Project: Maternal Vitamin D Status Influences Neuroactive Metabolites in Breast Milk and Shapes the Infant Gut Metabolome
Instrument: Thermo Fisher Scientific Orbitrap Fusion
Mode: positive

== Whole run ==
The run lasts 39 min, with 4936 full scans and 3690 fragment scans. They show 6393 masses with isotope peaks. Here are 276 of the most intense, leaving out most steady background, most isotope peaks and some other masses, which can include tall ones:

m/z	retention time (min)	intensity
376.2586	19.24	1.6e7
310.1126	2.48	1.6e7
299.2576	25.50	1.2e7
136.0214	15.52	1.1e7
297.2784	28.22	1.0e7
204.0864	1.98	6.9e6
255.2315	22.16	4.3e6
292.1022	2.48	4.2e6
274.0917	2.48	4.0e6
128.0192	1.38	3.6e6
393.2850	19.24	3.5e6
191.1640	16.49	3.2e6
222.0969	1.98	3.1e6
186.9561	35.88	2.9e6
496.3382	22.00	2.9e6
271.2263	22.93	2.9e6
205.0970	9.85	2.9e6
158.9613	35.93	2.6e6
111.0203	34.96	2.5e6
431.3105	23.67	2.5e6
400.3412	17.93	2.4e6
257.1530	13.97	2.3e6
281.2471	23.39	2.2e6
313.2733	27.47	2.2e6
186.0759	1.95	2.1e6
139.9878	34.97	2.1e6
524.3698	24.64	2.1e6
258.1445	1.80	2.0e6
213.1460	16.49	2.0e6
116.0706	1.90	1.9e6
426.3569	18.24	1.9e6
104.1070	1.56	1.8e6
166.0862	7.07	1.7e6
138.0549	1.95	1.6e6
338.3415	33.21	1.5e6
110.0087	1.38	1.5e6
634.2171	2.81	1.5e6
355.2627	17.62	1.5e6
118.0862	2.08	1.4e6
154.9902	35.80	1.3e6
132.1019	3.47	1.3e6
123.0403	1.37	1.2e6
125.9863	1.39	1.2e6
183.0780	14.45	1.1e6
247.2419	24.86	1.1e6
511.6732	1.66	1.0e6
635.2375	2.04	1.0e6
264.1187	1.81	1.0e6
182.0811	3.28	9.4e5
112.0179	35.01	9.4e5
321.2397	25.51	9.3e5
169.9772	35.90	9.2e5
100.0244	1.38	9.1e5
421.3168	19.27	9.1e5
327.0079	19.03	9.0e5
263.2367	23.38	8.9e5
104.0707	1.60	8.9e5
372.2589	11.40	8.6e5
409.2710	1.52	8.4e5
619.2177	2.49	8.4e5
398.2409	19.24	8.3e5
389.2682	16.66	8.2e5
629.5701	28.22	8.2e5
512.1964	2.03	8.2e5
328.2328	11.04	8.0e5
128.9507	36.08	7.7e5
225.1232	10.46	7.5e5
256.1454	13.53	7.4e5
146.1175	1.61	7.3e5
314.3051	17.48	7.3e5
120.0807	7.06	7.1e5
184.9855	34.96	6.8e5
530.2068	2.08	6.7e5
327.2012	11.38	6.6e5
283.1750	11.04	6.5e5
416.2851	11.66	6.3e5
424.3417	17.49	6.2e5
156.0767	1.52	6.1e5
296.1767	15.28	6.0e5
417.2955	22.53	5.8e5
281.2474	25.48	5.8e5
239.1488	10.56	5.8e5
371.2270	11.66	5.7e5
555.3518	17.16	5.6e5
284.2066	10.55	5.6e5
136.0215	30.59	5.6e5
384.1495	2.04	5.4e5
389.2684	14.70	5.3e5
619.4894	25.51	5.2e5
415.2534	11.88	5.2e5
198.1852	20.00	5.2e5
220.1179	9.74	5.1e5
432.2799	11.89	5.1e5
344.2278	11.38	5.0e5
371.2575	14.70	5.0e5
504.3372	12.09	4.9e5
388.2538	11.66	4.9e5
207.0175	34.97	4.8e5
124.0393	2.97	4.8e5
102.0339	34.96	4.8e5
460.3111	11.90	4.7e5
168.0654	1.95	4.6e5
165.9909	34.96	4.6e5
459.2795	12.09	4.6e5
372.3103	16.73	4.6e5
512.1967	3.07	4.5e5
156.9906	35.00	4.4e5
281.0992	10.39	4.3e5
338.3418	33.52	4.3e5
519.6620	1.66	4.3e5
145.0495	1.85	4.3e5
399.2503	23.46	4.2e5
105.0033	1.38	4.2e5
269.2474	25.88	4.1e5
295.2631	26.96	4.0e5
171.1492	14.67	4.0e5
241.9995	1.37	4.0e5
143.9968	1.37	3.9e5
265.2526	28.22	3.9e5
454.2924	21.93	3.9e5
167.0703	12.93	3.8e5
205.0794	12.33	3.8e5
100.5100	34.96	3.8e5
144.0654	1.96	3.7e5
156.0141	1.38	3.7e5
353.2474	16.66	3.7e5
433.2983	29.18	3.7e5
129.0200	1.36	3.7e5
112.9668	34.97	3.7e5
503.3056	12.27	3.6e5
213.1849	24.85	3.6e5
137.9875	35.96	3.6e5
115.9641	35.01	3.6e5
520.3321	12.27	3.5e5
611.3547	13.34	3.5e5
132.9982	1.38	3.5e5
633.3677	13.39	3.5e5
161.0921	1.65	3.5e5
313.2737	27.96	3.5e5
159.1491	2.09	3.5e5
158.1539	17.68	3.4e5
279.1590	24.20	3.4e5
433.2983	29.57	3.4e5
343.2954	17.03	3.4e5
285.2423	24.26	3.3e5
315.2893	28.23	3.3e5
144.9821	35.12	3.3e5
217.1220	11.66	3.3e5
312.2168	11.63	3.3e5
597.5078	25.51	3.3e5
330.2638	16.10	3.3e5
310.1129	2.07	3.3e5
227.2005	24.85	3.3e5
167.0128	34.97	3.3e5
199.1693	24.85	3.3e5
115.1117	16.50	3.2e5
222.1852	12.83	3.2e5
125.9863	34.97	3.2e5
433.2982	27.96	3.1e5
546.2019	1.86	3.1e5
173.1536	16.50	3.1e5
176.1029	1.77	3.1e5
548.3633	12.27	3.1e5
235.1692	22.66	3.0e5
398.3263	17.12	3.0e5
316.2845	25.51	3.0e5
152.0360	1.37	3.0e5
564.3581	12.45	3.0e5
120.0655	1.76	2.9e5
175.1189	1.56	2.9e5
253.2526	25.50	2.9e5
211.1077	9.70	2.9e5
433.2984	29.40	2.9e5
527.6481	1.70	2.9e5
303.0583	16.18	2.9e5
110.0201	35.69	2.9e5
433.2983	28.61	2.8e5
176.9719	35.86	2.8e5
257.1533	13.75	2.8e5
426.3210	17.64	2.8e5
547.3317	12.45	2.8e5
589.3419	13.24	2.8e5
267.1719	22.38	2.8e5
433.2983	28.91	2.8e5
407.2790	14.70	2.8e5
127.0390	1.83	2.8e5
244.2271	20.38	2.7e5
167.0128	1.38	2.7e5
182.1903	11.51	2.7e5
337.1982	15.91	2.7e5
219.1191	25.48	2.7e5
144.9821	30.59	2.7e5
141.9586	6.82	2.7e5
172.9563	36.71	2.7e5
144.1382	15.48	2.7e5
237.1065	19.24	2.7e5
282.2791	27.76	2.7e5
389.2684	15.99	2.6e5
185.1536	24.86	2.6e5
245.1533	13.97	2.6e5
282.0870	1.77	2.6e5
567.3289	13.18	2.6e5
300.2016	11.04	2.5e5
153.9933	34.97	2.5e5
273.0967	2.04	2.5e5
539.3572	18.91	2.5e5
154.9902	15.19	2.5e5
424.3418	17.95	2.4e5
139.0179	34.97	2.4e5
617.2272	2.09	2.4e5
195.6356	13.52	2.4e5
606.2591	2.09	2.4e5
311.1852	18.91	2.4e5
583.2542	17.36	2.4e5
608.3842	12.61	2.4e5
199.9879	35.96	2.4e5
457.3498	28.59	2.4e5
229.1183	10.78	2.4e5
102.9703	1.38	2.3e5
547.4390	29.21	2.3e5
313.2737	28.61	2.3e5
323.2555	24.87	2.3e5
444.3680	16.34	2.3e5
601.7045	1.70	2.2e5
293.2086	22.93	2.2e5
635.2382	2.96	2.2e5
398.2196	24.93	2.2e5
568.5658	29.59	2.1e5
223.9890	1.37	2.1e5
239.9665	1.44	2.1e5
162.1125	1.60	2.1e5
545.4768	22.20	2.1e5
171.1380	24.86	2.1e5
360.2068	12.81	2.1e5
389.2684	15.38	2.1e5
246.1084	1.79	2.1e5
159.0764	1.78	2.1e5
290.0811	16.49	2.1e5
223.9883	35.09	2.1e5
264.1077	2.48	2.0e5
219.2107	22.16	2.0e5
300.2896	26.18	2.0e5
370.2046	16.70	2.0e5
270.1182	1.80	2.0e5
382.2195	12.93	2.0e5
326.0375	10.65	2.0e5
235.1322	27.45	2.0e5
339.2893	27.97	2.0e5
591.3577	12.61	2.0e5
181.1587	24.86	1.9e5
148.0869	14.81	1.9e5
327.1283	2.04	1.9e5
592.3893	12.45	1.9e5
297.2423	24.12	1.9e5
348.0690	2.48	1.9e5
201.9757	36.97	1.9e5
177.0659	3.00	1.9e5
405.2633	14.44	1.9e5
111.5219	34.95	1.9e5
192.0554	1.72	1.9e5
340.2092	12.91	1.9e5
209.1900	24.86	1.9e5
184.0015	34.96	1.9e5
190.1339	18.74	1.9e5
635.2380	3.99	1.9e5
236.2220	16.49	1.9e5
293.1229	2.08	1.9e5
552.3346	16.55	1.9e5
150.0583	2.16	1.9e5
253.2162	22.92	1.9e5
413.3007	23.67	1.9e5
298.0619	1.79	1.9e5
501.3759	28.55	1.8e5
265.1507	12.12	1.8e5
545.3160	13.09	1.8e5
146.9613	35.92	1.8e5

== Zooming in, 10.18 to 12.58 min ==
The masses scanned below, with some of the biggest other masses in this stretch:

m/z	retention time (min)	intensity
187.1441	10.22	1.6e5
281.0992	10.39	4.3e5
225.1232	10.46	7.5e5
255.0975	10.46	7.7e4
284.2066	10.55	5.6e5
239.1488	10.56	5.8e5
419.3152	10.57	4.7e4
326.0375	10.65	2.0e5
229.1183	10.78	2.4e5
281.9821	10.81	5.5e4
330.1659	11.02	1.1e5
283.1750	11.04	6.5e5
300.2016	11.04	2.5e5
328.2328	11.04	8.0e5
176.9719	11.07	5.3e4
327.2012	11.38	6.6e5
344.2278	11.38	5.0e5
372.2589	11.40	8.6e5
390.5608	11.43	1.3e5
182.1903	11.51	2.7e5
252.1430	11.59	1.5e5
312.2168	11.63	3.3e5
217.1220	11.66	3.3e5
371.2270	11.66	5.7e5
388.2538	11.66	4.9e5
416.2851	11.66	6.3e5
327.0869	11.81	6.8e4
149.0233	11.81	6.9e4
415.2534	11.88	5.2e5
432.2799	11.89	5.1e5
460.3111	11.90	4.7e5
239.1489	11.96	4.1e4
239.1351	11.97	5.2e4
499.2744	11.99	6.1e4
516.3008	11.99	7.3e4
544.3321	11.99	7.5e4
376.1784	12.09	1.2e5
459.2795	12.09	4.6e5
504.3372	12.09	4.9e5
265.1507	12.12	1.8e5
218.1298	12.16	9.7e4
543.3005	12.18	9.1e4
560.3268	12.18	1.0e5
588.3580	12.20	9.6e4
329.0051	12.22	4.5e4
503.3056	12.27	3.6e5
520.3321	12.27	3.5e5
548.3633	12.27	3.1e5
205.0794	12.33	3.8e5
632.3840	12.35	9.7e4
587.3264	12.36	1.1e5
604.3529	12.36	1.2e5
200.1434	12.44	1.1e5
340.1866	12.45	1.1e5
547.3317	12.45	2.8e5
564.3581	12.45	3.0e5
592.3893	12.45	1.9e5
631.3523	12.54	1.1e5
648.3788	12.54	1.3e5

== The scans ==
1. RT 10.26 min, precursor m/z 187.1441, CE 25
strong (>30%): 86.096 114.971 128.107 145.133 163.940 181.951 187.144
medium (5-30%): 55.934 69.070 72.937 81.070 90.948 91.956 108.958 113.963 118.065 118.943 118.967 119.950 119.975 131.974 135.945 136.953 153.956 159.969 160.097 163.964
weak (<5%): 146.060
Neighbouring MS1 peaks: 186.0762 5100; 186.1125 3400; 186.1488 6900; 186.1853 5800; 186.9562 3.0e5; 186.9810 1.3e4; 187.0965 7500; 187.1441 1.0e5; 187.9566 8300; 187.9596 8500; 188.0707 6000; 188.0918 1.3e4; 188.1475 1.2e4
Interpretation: [M+H]+ of C9H18N2O2, probably N-(5-acetamidopentyl)acetamide, CC(=O)NCCCCCNC(C)=O. Likely class: Carboxylic acids and derivatives. The spectrum may be mixed.
Peak assignments:
  69.070 = C5H9+
  81.070 = C6H9+
  86.096 = C5H12N+
  128.107 = C7H14NO+ (C2H5NO lost)
  145.133 = C7H17N2O+ (C2H2O lost)
  187.144 = precursor
Possible structures for C9H18N2O2 [M+H]+ (probability):
  N-(5-acetamidopentyl)acetamide, CC(=O)NCCCCCNC(C)=O 88%
  not listed 12%

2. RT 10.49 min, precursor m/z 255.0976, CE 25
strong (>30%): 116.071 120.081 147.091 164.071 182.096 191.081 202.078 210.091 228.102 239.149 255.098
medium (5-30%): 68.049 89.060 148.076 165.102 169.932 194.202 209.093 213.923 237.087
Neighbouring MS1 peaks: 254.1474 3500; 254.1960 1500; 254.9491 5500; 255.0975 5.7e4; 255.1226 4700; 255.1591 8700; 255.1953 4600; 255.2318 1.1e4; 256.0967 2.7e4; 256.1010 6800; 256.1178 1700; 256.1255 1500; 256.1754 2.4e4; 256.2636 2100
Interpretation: Tentative composition C11H15N2O5+.
Peak assignments:
  68.049 = C4H6N+
  89.060 = C4H9O2+
  116.071 = C5H10NO2+
  120.081 = C8H10N+
  147.091 = C9H11N2+
  148.076 = C9H10NO+
  164.071 = C9H10NO2+ (C2H5NO3 lost)
  165.102 = C9H13N2O+ (C2H2O4 lost)
  191.081 = C10H11N2O2+ (CH2O2 + H2O lost)
  209.093 = C10H13N2O3+ (CH2O2 lost)
  237.087 = C11H13N2O4+ (H2O lost)
  255.098 = precursor

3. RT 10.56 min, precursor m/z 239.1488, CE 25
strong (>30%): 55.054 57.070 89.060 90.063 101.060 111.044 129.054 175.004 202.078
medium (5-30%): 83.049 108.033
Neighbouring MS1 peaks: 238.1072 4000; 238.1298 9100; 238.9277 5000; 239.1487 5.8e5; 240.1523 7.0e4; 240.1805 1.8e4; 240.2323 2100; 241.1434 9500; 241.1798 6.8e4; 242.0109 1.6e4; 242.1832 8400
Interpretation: Tentative composition C10H23O6+. May be an in-source fragment.
Peak assignments:
  55.054 = C4H7+
  57.070 = C4H9+
  83.049 = C5H7O+
  89.060 = C4H9O2+
  101.060 = C5H9O2+
  111.044 = C6H7O2+
  129.054 = C6H9O3+

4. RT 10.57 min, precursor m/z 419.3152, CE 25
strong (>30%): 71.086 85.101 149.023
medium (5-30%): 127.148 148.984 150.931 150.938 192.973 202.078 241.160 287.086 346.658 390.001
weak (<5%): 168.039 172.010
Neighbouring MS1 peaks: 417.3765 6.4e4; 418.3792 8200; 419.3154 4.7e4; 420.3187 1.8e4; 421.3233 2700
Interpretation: [M+H]+ of C26H42O4; probably Diisononyl phthalate, CC(C)CCCCCCOC(=O)c1ccccc1C(=O)OCCCCCCC(C)C or a near isomer. Likely class: Benzene and substituted derivatives.
Peak assignments:
  71.086 = C5H11+
  85.101 = C6H13+
  127.148 = C9H19+
  149.023 = C8H5O3+
Possible structures for C26H42O4 [M+H]+ (probability):
  Diisononyl phthalate, CC(C)CCCCCCOC(=O)c1ccccc1C(=O)OCCCCCCC(C)C 20%
  Bis(3,5,5-trimethylhexyl) phthalate, CC(CCOC(=O)c1ccccc1C(=O)OCCC(C)CC(C)(C)C)CC(C)(C)C 9%
  bis(2,4-dimethylheptyl) benzene-1,2-dicarboxylate, CCCC(C)CC(C)COC(=O)c1ccccc1C(=O)OCC(C)CC(C)CCC 5%
  Dinonyl phthalate, CCCCCCCCCOC(=O)c1ccccc1C(=O)OCCCCCCCCC 4%
  not listed 62%

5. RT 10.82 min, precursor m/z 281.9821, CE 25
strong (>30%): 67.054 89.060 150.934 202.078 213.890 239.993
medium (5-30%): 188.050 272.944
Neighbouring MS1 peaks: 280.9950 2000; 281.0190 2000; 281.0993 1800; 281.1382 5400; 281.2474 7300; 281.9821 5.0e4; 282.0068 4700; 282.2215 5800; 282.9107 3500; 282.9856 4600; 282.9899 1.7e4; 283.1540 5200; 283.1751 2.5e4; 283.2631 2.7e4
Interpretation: Low-mass fragments fit 67.054 C5H7+. No confident formula. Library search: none.

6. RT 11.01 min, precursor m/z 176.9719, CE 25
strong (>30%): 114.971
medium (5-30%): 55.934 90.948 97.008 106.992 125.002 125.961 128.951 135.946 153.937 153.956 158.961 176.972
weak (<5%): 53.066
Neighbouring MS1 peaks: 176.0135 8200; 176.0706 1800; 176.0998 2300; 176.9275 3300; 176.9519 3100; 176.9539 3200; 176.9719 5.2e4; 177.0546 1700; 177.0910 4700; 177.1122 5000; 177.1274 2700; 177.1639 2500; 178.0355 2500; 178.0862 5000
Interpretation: Reads as inorganic or metal-containing ion.

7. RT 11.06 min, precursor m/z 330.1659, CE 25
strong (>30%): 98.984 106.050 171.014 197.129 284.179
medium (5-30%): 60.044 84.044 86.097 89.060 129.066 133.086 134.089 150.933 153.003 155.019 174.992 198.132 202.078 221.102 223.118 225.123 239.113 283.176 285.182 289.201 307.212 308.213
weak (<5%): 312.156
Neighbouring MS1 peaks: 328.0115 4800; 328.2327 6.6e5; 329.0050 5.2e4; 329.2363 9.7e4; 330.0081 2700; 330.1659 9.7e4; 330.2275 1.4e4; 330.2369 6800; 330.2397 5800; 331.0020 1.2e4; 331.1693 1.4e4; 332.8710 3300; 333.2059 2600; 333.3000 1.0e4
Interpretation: Tentative composition C14H24N3O6+.
Peak assignments:
  60.044 = C2H6NO+
  84.044 = C4H6NO+
  86.097 = C5H12N+
  89.060 = C4H9O2+
  106.050 = C3H8NO3+
  129.066 = C5H9N2O2+
  133.086 = C6H13O3+
  197.129 = C10H17N2O2+
  221.102 = C9H17O6+
  223.118 = C9H19O6+
  225.123 = C11H17N2O3+
  312.156 = C14H22N3O5+ (H2O lost)

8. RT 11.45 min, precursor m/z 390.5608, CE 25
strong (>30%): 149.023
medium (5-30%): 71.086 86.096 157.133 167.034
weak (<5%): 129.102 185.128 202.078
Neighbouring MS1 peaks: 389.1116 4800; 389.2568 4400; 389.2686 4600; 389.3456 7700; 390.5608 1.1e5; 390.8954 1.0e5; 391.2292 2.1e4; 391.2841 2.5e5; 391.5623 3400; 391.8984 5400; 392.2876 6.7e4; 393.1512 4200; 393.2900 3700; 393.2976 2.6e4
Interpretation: Low-mass fragments fit 157.133 C8H17N2O+, 86.096 C5H12N+, 71.086 C5H11+. No confident formula. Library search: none. The spectrum may be mixed.

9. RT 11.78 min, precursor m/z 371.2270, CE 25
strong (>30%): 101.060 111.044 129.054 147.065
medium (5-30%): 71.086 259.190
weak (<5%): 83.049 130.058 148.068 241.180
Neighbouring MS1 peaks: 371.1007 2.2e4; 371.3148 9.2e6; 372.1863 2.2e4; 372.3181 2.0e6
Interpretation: [M+H]+ of C16H34O9, probably Octaethylene glycol, OCCOCCOCCOCCOCCOCCOCCOCCO. Another ion of the same compound would help confirm this. The spectrum may be mixed.
Peak assignments:
  71.086 = C5H11+
  101.060 = C5H9O2+
  111.044 = C6H7O2+
  129.054 = C6H9O3+
  147.065 = C6H11O4+
  259.190 = C14H27O4+

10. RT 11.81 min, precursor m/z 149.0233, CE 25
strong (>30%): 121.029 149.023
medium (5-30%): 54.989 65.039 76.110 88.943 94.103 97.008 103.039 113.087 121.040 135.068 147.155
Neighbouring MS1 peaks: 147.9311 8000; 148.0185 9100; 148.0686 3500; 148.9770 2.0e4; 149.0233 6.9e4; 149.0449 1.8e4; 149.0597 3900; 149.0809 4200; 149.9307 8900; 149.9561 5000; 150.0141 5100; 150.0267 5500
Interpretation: The ion is C8H5O3+.

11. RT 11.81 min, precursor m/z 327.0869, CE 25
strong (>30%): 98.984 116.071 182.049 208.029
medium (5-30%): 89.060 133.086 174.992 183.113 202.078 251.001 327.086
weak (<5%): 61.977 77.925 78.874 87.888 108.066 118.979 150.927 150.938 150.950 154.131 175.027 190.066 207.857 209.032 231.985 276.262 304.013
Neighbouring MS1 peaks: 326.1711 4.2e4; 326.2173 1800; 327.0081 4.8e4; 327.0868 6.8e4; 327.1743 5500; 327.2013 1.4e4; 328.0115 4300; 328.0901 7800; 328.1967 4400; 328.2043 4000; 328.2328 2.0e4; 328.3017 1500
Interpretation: The ion is C13H20NaO6S+. Another ion of the same compound would help confirm this. Some main peaks are unassigned, so the spectrum may be mixed. The spectrum may be mixed.

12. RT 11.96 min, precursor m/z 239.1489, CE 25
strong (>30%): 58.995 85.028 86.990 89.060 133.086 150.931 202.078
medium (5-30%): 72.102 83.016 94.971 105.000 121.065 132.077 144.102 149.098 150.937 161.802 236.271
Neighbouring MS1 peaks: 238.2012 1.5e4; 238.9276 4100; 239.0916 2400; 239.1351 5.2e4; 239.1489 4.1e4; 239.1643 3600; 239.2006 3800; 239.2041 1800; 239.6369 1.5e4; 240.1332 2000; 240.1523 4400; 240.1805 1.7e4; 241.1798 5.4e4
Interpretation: Tentative composition C10H23O6+. Some main peaks are unassigned, so the spectrum may be mixed. The spectrum may be mixed.

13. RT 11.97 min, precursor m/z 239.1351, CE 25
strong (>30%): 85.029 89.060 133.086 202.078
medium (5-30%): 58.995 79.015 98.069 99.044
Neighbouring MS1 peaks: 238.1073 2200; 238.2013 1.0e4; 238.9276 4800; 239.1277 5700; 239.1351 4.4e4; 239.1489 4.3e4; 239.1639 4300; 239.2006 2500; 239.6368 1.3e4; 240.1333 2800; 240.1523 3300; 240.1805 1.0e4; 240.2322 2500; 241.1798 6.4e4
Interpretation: Low-mass fragments fit 133.086 C6H13O3+, 99.044 C5H7O2+, 89.060 C4H9O2+, 85.029 C4H5O2+. Possible markers: 133.086 (polyethylene glycol unit), 89.060 (polyethylene glycol unit). No confident formula. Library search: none. The spectrum may be mixed.

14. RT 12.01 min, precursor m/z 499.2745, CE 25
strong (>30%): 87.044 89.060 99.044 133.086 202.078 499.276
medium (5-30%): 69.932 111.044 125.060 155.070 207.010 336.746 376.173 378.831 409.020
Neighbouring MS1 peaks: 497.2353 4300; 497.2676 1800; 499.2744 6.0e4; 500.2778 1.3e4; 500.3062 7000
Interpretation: Likely formula C22H42O12 ([M+H]+, ion C22H43O12+).
Peak assignments:
  87.044 = C4H7O2+
  89.060 = C4H9O2+
  99.044 = C5H7O2+
  111.044 = C6H7O2+
  125.060 = C7H9O2+
  133.086 = C6H13O3+
  155.070 = C8H11O3+
  499.276 = precursor
Possible structures for C22H42O12 [M+H]+ (probability):
  OCCOCCOCCOCCOC1COC2C(OCCOCCOCCOCCO)COC12 43%
  O=C(CCCCC(=O)OCCOCCOCCOCCO)OCCOCCOCCOCCO 11%
  not listed 46%

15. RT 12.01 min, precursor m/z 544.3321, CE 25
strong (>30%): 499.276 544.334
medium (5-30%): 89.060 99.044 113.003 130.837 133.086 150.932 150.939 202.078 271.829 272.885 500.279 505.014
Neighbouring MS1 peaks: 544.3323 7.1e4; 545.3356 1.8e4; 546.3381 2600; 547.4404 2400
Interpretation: Tentative composition C24H50NO12+. This spectrum alone may not be enough to confirm it.
Peak assignments:
  89.060 = C4H9O2+
  99.044 = C5H7O2+
  133.086 = C6H13O3+
  499.276 = C22H43O12+ (C2H7N lost)
  544.334 = precursor

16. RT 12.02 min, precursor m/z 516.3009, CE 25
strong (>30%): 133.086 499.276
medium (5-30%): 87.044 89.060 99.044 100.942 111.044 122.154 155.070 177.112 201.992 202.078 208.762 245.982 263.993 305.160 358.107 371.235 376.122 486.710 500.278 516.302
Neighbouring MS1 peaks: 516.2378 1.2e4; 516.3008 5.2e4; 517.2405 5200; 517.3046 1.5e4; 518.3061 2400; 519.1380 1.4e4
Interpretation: Comes out with scan 14, and together they fit one molecule, C22H42O12, as [M+H]+ there and [M+NH4]+ here. That would make the ion C22H46NO12+.
Peak assignments:
  87.044 = C4H7O2+
  89.060 = C4H9O2+
  99.044 = C5H7O2+
  111.044 = C6H7O2+
  133.086 = C6H13O3+
  155.070 = C8H11O3+
  177.112 = C8H17O4+
  499.276 = C22H43O12+ (NH3 lost)
  516.302 = precursor
Possible structures for C22H42O12 [M+NH4]+ (probability):
  OCCOCCOCCOCCOC1COC2C(OCCOCCOCCOCCO)COC12 46%
  O=C(CCCCC(=O)OCCOCCOCCOCCO)OCCOCCOCCOCCO 7%
  not listed 47%

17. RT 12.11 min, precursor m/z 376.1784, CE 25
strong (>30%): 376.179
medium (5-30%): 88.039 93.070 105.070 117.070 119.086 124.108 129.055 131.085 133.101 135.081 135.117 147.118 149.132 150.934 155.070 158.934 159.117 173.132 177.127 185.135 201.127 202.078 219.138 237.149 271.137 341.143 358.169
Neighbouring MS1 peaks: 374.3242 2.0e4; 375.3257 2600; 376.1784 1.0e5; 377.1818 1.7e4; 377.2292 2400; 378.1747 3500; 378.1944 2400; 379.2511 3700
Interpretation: Tentative composition C17H30NO6S+.
Peak assignments:
  88.039 = C3H6NO2+
  93.070 = C7H9+
  105.070 = C8H9+
  117.070 = C9H9+
  119.086 = C9H11+
  129.055 = C6H9O3+
  131.085 = C10H11+
  133.101 = C10H13+
  135.081 = C9H11O+
  135.117 = C10H15+
  147.118 = C11H15+
  149.132 = C11H17+
  155.070 = C8H11O3+
  159.117 = C12H15+
  173.132 = C13H17+
  177.127 = C12H17O+
  185.135 = C11H21S+
  201.127 = C14H17O+
  219.138 = C14H19O2+
  237.149 = C14H21O3+
  271.137 = C14H23O3S+
  341.143 = C17H25O5S+ (H2O + NH3 lost)
  358.169 = C17H28NO5S+ (H2O lost)
  376.179 = precursor

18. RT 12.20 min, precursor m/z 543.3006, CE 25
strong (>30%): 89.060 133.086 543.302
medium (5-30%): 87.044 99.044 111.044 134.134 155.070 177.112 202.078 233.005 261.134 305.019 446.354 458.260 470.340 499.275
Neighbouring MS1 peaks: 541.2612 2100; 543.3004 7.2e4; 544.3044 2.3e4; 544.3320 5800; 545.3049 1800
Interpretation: Likely formula C24H46O13 ([M+H]+, ion C24H47O13+). This scan alone may not settle the call.
Peak assignments:
  87.044 = C4H7O2+
  89.060 = C4H9O2+
  99.044 = C5H7O2+
  111.044 = C6H7O2+
  133.086 = C6H13O3+
  155.070 = C8H11O3+
  177.112 = C8H17O4+
  261.134 = C12H21O6+
  499.275 = C22H43O12+ (C2H4O lost)
  543.302 = precursor
Possible structures for C24H46O13 [M+H]+ (probability):
  OCCOCCOCCOCCOCCOC1COC2C(OCCOCCOCCOCCO)COC12 (in silico) 8%
  O=C(O)CCCCC(=O)OCCOCCOCCOCCOCCOCCOCCOCCOCCO 4%
  not listed 88%

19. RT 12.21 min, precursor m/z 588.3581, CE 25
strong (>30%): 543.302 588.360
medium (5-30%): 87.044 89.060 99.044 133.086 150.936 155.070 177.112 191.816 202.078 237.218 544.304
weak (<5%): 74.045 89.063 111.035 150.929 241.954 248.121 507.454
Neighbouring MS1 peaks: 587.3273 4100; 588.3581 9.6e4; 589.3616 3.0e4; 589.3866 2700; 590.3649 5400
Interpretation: Tentative composition C26H54NO13+. This spectrum alone may not be enough to confirm it.
Peak assignments:
  87.044 = C4H7O2+
  89.060 = C4H9O2+
  99.044 = C5H7O2+
  133.086 = C6H13O3+
  155.070 = C8H11O3+
  177.112 = C8H17O4+
  543.302 = C24H47O13+ (C2H7N lost)
  588.360 = precursor
Possible structures for C26H50O13 [M+NH4]+ (probability):
  O=C(O)CCCCCCC(=O)OCCOCCOCCOCCOCCOCCOCCOCCOCCO (in silico) 6%
  O=C(CCCCCCC(=O)OCCOCCOCCOCCOCCO)OCCOCCOCCOCCO (in silico) 4%
  not listed 90%

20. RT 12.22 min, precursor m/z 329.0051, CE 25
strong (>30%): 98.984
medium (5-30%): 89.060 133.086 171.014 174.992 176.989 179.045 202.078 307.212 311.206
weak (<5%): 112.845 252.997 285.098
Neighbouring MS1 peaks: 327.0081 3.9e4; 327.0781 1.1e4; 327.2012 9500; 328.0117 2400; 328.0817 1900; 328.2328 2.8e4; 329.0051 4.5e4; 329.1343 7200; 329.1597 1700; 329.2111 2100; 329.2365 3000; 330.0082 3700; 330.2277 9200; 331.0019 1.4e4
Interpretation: The ion is C9H19Cl3O4P+. Likely class: Organic phosphoric acids and derivatives. What was isolated is the M+2 isotope of that ion.

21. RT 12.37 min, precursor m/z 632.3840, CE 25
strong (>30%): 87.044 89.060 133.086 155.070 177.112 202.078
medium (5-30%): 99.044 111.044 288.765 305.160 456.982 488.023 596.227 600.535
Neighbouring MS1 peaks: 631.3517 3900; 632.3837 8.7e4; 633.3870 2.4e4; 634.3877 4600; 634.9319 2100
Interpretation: Tentative composition C28H58NO14+. This spectrum alone may not be enough to confirm it.
Peak assignments:
  87.044 = C4H7O2+
  89.060 = C4H9O2+
  99.044 = C5H7O2+
  111.044 = C6H7O2+
  133.086 = C6H13O3+
  155.070 = C8H11O3+
  177.112 = C8H17O4+
  305.160 = C14H25O7+
Possible structures for C28H54O14 [M+NH4]+ (probability):
  CCCCCC(=O)OCCOCCOCCOCCOCCOCCOCCOCCOCCOCCOCC(=O)O 35%
  not listed 65%

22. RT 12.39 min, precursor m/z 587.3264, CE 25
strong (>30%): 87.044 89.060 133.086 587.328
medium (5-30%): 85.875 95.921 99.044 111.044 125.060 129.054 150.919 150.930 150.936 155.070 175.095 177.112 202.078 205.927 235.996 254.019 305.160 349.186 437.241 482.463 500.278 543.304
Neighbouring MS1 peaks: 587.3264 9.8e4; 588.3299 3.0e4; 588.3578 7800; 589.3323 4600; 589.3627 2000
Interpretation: Tentative composition C26H51O14+.
Peak assignments:
  87.044 = C4H7O2+
  89.060 = C4H9O2+
  99.044 = C5H7O2+
  111.044 = C6H7O2+
  125.060 = C7H9O2+
  129.054 = C6H9O3+
  133.086 = C6H13O3+
  155.070 = C8H11O3+
  175.095 = C8H15O4+
  177.112 = C8H17O4+
  305.160 = C14H25O7+
  349.186 = C16H29O8+
  587.328 = precursor

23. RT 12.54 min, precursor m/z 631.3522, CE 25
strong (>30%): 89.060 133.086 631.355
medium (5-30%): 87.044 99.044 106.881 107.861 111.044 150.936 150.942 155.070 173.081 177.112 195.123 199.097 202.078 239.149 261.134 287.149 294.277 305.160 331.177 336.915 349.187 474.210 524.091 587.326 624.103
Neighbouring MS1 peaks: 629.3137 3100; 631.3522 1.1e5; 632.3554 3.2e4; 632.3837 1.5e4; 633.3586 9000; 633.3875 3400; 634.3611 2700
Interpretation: Tentative composition C28H55O15+. Another ion of the same compound would help confirm this.
Peak assignments:
  87.044 = C4H7O2+
  89.060 = C4H9O2+
  99.044 = C5H7O2+
  111.044 = C6H7O2+
  133.086 = C6H13O3+
  155.070 = C8H11O3+
  173.081 = C8H13O4+
  177.112 = C8H17O4+
  195.123 = C8H19O5+
  199.097 = C10H15O4+
  239.149 = C10H23O6+
  287.149 = C14H23O6+
  305.160 = C14H25O7+
  349.187 = C16H29O8+
  587.326 = C26H51O14+ (C2H4O lost)
  631.355 = precursor

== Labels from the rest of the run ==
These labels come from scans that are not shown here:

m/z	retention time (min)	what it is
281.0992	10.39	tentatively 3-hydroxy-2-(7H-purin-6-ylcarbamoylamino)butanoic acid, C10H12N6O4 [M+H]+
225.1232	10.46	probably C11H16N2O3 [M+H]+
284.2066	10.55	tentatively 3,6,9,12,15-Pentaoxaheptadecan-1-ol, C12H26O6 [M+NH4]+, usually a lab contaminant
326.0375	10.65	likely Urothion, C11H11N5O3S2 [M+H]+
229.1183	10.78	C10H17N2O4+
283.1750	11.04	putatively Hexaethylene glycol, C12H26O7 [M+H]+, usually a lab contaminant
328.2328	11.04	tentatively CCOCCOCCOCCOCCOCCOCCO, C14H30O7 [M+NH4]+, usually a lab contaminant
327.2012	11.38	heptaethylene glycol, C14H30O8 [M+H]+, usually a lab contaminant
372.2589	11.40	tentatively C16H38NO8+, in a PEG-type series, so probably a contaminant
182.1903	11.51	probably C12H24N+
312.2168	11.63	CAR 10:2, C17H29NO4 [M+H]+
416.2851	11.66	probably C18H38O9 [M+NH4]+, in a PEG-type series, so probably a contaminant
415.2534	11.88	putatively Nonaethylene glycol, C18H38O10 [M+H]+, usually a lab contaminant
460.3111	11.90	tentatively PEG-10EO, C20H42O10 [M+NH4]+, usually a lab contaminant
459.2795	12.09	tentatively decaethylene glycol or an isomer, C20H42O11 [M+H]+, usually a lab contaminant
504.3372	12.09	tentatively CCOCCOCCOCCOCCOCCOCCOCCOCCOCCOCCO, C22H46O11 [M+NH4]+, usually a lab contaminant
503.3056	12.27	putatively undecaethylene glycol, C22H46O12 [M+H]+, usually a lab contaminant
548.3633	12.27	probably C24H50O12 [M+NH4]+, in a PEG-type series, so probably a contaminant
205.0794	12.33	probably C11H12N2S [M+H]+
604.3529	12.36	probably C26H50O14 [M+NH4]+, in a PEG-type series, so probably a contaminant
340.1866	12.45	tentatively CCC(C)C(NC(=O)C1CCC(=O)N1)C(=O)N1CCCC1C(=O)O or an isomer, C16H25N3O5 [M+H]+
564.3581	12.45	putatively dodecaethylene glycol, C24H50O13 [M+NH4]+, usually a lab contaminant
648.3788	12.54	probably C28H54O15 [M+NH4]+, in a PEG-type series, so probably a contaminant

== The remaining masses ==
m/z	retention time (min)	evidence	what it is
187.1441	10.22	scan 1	likely N-(5-acetamidopentyl)acetamide, C9H18N2O2 [M+H]+ (the spectrum may be mixed)
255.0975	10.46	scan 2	tentatively C11H15N2O5+
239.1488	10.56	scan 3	tentatively C10H23O6+, in a PEG-type series, so probably a contaminant
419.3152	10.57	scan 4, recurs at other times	likely Diisononyl phthalate or an isomer, C26H42O4 [M+H]+, usually a lab contaminant (perhaps background, or a peak's tail)
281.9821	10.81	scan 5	no label
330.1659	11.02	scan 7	tentatively C14H24N3O6+
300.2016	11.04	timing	probably [M+NH4]+ of the molecule that gives 283.1750 (putatively Hexaethylene glycol), usually a lab contaminant
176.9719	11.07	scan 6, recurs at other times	probably an inorganic or metal-containing ion (perhaps background, or a peak's tail)
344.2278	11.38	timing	probably [M+NH4]+ of the molecule that gives 327.2012 (heptaethylene glycol), usually a lab contaminant
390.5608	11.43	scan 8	no label
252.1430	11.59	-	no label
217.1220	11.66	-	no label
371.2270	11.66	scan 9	likely Octaethylene glycol, C16H34O9 [M+H]+ (the spectrum may be mixed), usually a lab contaminant
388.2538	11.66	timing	probably [M+NH4]+ of the molecule that gives 371.2270 (likely Octaethylene glycol), usually a lab contaminant
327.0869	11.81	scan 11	probably C13H20NaO6S+ (the spectrum may be mixed)
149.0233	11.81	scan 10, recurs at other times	probably C8H5O3+ (perhaps background, or a peak's tail)
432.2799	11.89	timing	probably [M+NH4]+ of the molecule that gives 415.2534 (putatively Nonaethylene glycol), usually a lab contaminant
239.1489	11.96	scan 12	tentatively C10H23O6+ (the spectrum may be mixed)
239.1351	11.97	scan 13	no label
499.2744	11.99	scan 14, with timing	probably [M+H]+ of the molecule that gives 516.3008 (C22H42O12), in a PEG-type series, so probably a contaminant
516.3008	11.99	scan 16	probably C22H42O12 [M+NH4]+, in a PEG-type series, so probably a contaminant
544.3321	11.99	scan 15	tentatively C24H50NO12+
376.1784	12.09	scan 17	tentatively C17H30NO6S+
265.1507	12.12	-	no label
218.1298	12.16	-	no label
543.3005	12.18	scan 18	probably C24H46O13 [M+H]+, in a PEG-type series, so probably a contaminant
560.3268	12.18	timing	probably [M+NH4]+ of the molecule that gives 543.3005 (C24H46O13), in a PEG-type series, so probably a contaminant
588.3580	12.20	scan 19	tentatively C26H54NO13+
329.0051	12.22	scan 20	perhaps an isotope peak of C9H19Cl3O4P+
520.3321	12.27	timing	probably [M+NH4]+ of the molecule that gives 503.3056 (putatively undecaethylene glycol), usually a lab contaminant
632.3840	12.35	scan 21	tentatively C28H58NO14+
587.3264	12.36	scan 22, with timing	probably [M+H]+ of the molecule that gives 604.3529 (C26H50O14), in a PEG-type series, so probably a contaminant
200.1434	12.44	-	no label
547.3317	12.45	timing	probably [M+H]+ of the molecule that gives 564.3581 (putatively dodecaethylene glycol), usually a lab contaminant
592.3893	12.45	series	probably a PEG-type polymer or detergent, in a series 44.026 Da apart in neutral mass
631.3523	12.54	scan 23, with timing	probably [M+H]+ of the molecule that gives 648.3788 (C28H54O15), in a PEG-type series, so probably a contaminant

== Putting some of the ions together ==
- At 11.04 min, 2 masses probably come from one molecule, putatively Hexaethylene glycol (C12H26O7), usually a lab contaminant: 283.1750 [M+H]+ and 300.2016 [M+NH4]+.
- At 11.38 min, 2 masses probably come from one molecule, heptaethylene glycol (C14H30O8), usually a lab contaminant: 327.2012 [M+H]+ and 344.2278 [M+NH4]+.
- At 11.66 min, 2 masses probably come from one molecule, likely Octaethylene glycol (C16H34O9), usually a lab contaminant: 371.2270 [M+H]+ and 388.2538 [M+NH4]+.
- At 11.88 min, 2 masses probably come from one molecule, putatively Nonaethylene glycol (C18H38O10), usually a lab contaminant: 415.2534 [M+H]+ and 432.2799 [M+NH4]+.
- At 11.99 min, 2 masses probably come from one molecule, C22H42O12, in a PEG-type series, so probably a contaminant: 516.3008 [M+NH4]+ and 499.2744 [M+H]+.
- At 12.18 min, 2 masses probably come from one molecule, C24H46O13, in a PEG-type series, so probably a contaminant: 543.3005 [M+H]+ and 560.3268 [M+NH4]+.
- At 12.27 min, 2 masses probably come from one molecule, putatively undecaethylene glycol (C22H46O12), usually a lab contaminant: 503.3056 [M+H]+ and 520.3321 [M+NH4]+.
- At 12.36 min, 2 masses probably come from one molecule, C26H50O14, in a PEG-type series, so probably a contaminant: 604.3529 [M+NH4]+ and 587.3264 [M+H]+.
- At 12.45 min, 2 masses probably come from one molecule, putatively dodecaethylene glycol (C24H50O13), usually a lab contaminant: 564.3581 [M+NH4]+ and 547.3317 [M+H]+.
- At 12.54 min, 2 masses probably come from one molecule, C28H54O15, in a PEG-type series, so probably a contaminant: 648.3788 [M+NH4]+ and 631.3523 [M+H]+.